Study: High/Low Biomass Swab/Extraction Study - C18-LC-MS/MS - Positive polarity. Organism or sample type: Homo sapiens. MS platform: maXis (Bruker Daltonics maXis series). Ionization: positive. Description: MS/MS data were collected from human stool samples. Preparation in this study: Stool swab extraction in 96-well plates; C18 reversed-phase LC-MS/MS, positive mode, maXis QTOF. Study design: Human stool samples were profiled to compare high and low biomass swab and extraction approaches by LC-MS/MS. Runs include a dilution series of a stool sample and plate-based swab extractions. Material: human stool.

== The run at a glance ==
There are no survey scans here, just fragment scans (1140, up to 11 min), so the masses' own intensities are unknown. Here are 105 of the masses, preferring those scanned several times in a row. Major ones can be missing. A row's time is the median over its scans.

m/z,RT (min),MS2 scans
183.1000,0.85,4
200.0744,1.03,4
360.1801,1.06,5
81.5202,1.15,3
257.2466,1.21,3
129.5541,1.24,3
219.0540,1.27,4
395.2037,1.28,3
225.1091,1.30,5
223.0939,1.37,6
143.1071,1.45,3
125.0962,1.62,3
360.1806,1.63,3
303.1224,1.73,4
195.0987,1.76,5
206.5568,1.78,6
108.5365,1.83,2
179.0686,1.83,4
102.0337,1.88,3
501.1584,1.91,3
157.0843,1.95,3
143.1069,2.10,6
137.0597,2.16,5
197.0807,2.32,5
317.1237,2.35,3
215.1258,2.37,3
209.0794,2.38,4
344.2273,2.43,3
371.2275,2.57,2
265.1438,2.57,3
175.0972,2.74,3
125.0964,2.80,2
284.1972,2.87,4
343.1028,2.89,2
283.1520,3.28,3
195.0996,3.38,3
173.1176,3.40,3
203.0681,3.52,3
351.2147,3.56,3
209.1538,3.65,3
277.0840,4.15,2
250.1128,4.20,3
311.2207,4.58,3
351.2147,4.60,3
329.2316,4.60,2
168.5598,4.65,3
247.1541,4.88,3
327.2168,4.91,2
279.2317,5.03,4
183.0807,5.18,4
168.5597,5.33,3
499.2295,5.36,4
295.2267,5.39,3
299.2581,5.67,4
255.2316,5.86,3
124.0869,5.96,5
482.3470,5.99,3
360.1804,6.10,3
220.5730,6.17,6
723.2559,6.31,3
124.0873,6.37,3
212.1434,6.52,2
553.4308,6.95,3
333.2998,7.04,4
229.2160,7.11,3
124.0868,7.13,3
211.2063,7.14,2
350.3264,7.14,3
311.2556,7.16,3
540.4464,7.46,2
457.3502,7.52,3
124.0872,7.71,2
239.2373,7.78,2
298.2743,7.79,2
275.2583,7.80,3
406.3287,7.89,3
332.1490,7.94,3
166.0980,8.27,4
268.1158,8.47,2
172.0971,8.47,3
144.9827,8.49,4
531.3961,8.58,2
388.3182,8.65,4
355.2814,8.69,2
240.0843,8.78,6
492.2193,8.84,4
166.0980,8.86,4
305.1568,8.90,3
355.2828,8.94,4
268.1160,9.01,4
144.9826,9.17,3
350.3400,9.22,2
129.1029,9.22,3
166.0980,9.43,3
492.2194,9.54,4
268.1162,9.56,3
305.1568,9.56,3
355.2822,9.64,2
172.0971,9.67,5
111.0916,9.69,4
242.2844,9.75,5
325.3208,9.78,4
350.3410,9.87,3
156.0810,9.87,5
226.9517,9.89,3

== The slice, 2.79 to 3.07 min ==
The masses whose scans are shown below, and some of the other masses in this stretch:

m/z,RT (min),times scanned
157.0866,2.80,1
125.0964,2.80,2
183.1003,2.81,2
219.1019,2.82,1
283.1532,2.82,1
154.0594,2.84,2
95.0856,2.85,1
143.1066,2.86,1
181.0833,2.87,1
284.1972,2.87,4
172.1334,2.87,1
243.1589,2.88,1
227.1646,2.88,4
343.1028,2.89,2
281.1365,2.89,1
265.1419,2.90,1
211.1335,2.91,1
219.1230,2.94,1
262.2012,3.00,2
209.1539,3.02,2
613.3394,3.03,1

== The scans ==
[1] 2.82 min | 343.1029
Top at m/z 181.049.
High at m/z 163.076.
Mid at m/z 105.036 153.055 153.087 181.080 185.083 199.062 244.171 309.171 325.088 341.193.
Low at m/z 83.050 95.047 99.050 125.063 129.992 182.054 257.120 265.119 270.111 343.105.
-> Ion formula probably C15H19O9+. Estimated probability 0.54.
Peaks: 83.050 = C5H7O+; 153.055 = C8H9O3+ loss of C7H10O6; 163.076 = C10H11O2+ loss of C5H8O7; 181.049 = C9H9O4+ loss of C6H10O5; 185.083 = C9H13O4+ loss of C6H6O5; 343.105 = precursor

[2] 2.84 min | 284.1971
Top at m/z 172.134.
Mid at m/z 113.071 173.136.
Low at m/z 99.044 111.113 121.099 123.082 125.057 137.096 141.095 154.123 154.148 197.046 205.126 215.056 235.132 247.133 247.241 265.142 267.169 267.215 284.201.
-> Ion formula probably C14H26N3O3+. Estimated probability 0.54.
Peaks: 99.044 = C5H7O2+ loss of C9H19N3O; 113.071 = C5H9N2O+ loss of C9H17NO2; 154.123 = C9H16NO+ loss of C5H10N2O2; 172.134 = C9H18NO2+ loss of C5H8N2O; 267.169 = C14H23N2O3+ loss of NH3

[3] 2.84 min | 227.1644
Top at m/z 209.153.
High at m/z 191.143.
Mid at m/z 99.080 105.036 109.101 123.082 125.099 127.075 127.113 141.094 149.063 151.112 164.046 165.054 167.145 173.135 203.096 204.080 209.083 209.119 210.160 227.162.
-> Ion formula C13H23O3+; adduct and structure open. Estimated probability 0.98.
Peaks: 99.080 = C6H11O+ loss of C7H12O2; 109.101 = C8H13+ loss of C5H10O3; 123.082 = C8H11O+ loss of C5H12O2; 127.075 = C7H11O2+ loss of C6H12O; 127.113 = C8H15O+ loss of C5H8O2; 151.112 = C10H15O+ loss of C3H8O2; 191.143 = C13H19O+ loss of 2 H2O; 209.153 = C13H21O2+ loss of H2O; 227.162 = precursor

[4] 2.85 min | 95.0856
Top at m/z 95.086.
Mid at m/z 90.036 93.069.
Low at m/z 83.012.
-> Ion formula C7H11+; adduct and structure open.

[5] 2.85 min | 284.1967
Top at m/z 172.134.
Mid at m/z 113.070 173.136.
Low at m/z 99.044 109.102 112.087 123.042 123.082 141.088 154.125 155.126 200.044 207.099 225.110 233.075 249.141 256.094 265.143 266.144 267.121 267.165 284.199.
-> Formula candidates: C14H26N3O3+ 0.13.

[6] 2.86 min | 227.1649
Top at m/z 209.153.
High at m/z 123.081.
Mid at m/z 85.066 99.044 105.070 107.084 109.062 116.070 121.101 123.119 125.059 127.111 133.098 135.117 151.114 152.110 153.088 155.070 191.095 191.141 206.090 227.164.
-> Ion formula C13H23O3+; adduct and structure open. Estimated probability 0.98.
Peaks: 85.066 = C5H9O+ loss of C8H14O2; 99.044 = C5H7O2+ loss of C8H16O; 105.070 = C8H9+; 121.101 = C9H13+ loss of C4H10O3; 123.081 = C8H11O+ loss of C5H12O2; 125.059 = C7H9O2+ loss of C6H14O; 127.111 = C8H15O+ loss of C5H8O2; 135.117 = C10H15+ loss of C3H8O3; 155.070 = C8H11O3+ loss of C5H12; 209.153 = C13H21O2+ loss of H2O; 227.164 = precursor

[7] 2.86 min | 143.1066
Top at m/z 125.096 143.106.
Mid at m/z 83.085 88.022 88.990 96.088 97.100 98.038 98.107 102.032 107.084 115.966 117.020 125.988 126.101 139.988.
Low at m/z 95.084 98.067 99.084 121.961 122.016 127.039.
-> Ion formula C8H15O2+; adduct and structure open.

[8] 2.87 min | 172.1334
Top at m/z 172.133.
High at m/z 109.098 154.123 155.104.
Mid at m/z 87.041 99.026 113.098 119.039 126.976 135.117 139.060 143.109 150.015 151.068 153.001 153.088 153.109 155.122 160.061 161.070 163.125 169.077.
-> Ion C9H18NO2+, likely [M+H]+ of C9H17NO2; structure open. Some main peaks are unassigned, so the spectrum may be mixed.

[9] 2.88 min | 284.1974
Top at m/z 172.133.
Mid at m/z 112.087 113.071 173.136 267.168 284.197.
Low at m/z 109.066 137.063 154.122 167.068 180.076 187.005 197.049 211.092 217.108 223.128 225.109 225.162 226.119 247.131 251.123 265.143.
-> Ion formula probably C14H26N3O3+. Estimated probability 0.56.
Peaks: 109.066 = C7H9O+ loss of C7H17N3O2; 112.087 = C5H10N3+ loss of C9H16O3; 113.071 = C5H9N2O+ loss of C9H17NO2; 154.122 = C9H16NO+ loss of C5H10N2O2; 172.133 = C9H18NO2+ loss of C5H8N2O; 226.119 = C10H16N3O3+ loss of C4H10; 284.197 = precursor

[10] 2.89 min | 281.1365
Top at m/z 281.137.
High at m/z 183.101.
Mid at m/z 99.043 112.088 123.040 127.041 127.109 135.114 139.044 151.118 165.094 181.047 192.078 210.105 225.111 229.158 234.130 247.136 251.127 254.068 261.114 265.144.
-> Ion formula probably C15H21O5+. This scan alone may not settle the call. Some main peaks are unassigned, so the spectrum may be mixed.

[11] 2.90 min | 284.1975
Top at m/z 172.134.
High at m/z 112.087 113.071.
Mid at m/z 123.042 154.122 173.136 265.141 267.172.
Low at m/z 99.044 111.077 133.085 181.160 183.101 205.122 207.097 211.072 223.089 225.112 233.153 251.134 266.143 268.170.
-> Ion formula probably C14H26N3O3+. Estimated probability 0.57.
Peaks: 99.044 = C5H7O2+ loss of C9H19N3O; 112.087 = C5H10N3+ loss of C9H16O3; 113.071 = C5H9N2O+ loss of C9H17NO2; 154.122 = C9H16NO+ loss of C5H10N2O2; 172.134 = C9H18NO2+ loss of C5H8N2O; 181.160 = C12H21O+ loss of C2H5N3O2; 183.101 = C10H15O3+ loss of C4H11N3; 205.122 = C13H17O2+; 267.172 = C14H23N2O3+ loss of NH3

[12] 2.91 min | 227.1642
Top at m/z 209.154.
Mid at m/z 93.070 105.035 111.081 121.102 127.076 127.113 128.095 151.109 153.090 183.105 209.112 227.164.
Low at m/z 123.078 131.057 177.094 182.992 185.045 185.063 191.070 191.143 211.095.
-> Ion formula C13H23O3+; adduct and structure open. Estimated probability 0.95.
Peaks: 93.070 = C7H9+ loss of C6H14O3; 105.035 = C7H5O+; 111.081 = C7H11O+ loss of C6H12O2; 121.102 = C9H13+ loss of C4H10O3; 127.076 = C7H11O2+ loss of C6H12O; 127.113 = C8H15O+ loss of C5H8O2; 153.090 = C9H13O2+ loss of C4H10O; 191.143 = C13H19O+ loss of 2 H2O; 209.154 = C13H21O2+ loss of H2O; 227.164 = precursor

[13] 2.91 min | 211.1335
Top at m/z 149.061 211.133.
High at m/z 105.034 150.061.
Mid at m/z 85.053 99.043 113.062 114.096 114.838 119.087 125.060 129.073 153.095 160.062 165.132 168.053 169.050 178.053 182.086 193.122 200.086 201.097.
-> Ion formula C12H19O3+; adduct and structure open. Some main peaks are unassigned, so the spectrum may be mixed.

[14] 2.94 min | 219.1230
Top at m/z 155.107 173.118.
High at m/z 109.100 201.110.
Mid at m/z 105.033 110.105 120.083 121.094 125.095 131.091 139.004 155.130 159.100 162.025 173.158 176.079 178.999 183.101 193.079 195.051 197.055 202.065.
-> Mass differences fit 2 H2O to 183.101, CH2O2 to 173.118, CH2O2 + H2O to 155.107. Formula candidates: C10H19O5+ 0.82. If right, neutral C10H18O5, [M+H]+. If C10H19O5+: assigned product ions: 183.101 C10H15O3+, 173.118 C9H17O3+, 155.107 C9H15O2+, 125.095 C8H13O+, 109.100 C8H13+, 105.033 C7H5O+.

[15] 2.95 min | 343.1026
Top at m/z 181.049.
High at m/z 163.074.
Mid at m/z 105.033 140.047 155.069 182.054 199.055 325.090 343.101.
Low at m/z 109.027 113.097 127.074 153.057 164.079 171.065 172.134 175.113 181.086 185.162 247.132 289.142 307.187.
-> Ion formula C15H19O9+; adduct and structure open. Estimated probability 0.99.
Peaks: 105.033 = C7H5O+; 113.097 = C7H13O+; 127.074 = C7H11O2+; 155.069 = C8H11O3+ loss of C7H8O6; 171.065 = C8H11O4+ loss of C7H8O5; 175.113 = C12H15O+ loss of C3H4O8; 181.049 = C9H9O4+ loss of C6H10O5; 181.086 = C10H13O3+ loss of C5H6O6; 325.090 = C15H17O8+ loss of H2O; 343.101 = precursor

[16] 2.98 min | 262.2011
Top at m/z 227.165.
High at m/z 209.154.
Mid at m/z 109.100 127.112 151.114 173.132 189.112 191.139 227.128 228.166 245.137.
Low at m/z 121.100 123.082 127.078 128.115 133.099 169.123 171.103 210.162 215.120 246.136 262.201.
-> Ion C13H28NO4+, likely [M+NH4]+ of C13H24O4; structure open. Estimated probability 0.95.
Peaks: 109.100 = C8H13+; 121.100 = C9H13+; 123.082 = C8H11O+; 127.112 = C8H15O+ loss of C5H13NO3; 169.123 = C10H17O2+; 173.132 = C13H17+; 189.112 = C9H17O4+ loss of C4H11N; 209.154 = C13H21O2+ loss of 2 H2O + NH3; 227.165 = C13H23O3+ loss of H2O + NH3; 262.201 = precursor

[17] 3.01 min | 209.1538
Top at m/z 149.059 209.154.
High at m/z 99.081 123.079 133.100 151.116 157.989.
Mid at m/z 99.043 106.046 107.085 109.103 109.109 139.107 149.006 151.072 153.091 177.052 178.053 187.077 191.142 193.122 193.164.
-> Ion formula probably C13H21O2+. Some main peaks are unassigned, so the spectrum may be mixed.

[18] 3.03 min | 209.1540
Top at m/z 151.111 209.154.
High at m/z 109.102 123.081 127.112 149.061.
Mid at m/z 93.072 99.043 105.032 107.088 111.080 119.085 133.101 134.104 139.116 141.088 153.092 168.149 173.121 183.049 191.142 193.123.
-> Ion formula C13H21O2+; adduct and structure open.

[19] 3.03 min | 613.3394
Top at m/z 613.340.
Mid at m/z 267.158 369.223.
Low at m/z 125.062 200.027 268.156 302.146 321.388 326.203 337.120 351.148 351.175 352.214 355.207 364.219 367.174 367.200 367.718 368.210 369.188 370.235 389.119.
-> Ion formula probably C26H54NaO14+. This ion alone may not settle the call.

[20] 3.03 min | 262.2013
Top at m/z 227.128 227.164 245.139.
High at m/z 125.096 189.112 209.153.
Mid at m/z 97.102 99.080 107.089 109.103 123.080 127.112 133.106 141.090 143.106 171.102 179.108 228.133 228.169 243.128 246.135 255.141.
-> Ion formula probably C13H28NO4+. This scan alone may not settle the call.

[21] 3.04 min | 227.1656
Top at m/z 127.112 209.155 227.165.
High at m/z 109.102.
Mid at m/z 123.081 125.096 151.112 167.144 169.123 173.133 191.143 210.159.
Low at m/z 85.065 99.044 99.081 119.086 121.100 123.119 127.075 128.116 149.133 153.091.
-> Ion formula C13H23O3+; adduct and structure open. Estimated probability 1.00.
Peaks: 85.065 = C5H9O+ loss of C8H14O2; 99.044 = C5H7O2+ loss of C8H16O; 99.081 = C6H11O+ loss of C7H12O2; 109.102 = C8H13+ loss of C5H10O3; 119.086 = C9H11+; 121.100 = C9H13+ loss of C4H10O3; 123.081 = C8H11O+ loss of C5H12O2; 125.096 = C8H13O+ loss of C5H10O2; 127.075 = C7H11O2+ loss of C6H12O; 127.112 = C8H15O+ loss of C5H8O2; 149.133 = C11H17+ loss of C2H6O3; 151.112 = C10H15O+ loss of C3H8O2; 153.091 = C9H13O2+ loss of C4H10O; 167.144 = C11H19O+ loss of C2H4O2; 169.123 = C10H17O2+ loss of C3H6O; 173.133 = C13H17+ loss of 3 H2O; 191.143 = C13H19O+ loss of 2 H2O; 209.155 = C13H21O2+ loss of H2O; 227.165 = precursor

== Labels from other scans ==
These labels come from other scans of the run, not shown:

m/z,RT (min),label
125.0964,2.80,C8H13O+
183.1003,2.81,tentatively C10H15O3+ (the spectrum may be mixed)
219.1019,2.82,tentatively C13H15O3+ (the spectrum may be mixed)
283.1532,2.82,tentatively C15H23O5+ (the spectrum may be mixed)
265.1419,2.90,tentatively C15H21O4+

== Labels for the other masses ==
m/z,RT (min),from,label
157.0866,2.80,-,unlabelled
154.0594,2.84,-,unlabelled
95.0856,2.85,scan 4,probably C7H11+
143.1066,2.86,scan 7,probably C8H15O2+
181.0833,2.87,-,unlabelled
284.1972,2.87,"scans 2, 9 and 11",tentatively C14H26N3O3+
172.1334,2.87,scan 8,probably C9H17NO2 [M+H]+ (the spectrum may be mixed)
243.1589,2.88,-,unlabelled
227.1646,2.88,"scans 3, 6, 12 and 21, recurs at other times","C13H23O3+ (perhaps background, or a peak's tail)"
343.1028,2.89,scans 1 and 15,tentatively C15H19O9+
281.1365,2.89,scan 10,tentatively C15H21O5+ (the spectrum may be mixed)
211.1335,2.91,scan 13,probably C12H19O3+ (the spectrum may be mixed)
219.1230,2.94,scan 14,unlabelled
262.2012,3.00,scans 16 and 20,probably C13H24O4 [M+NH4]+
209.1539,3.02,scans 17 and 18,tentatively C13H21O2+ (the spectrum may be mixed)
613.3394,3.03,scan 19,tentatively C26H54NaO14+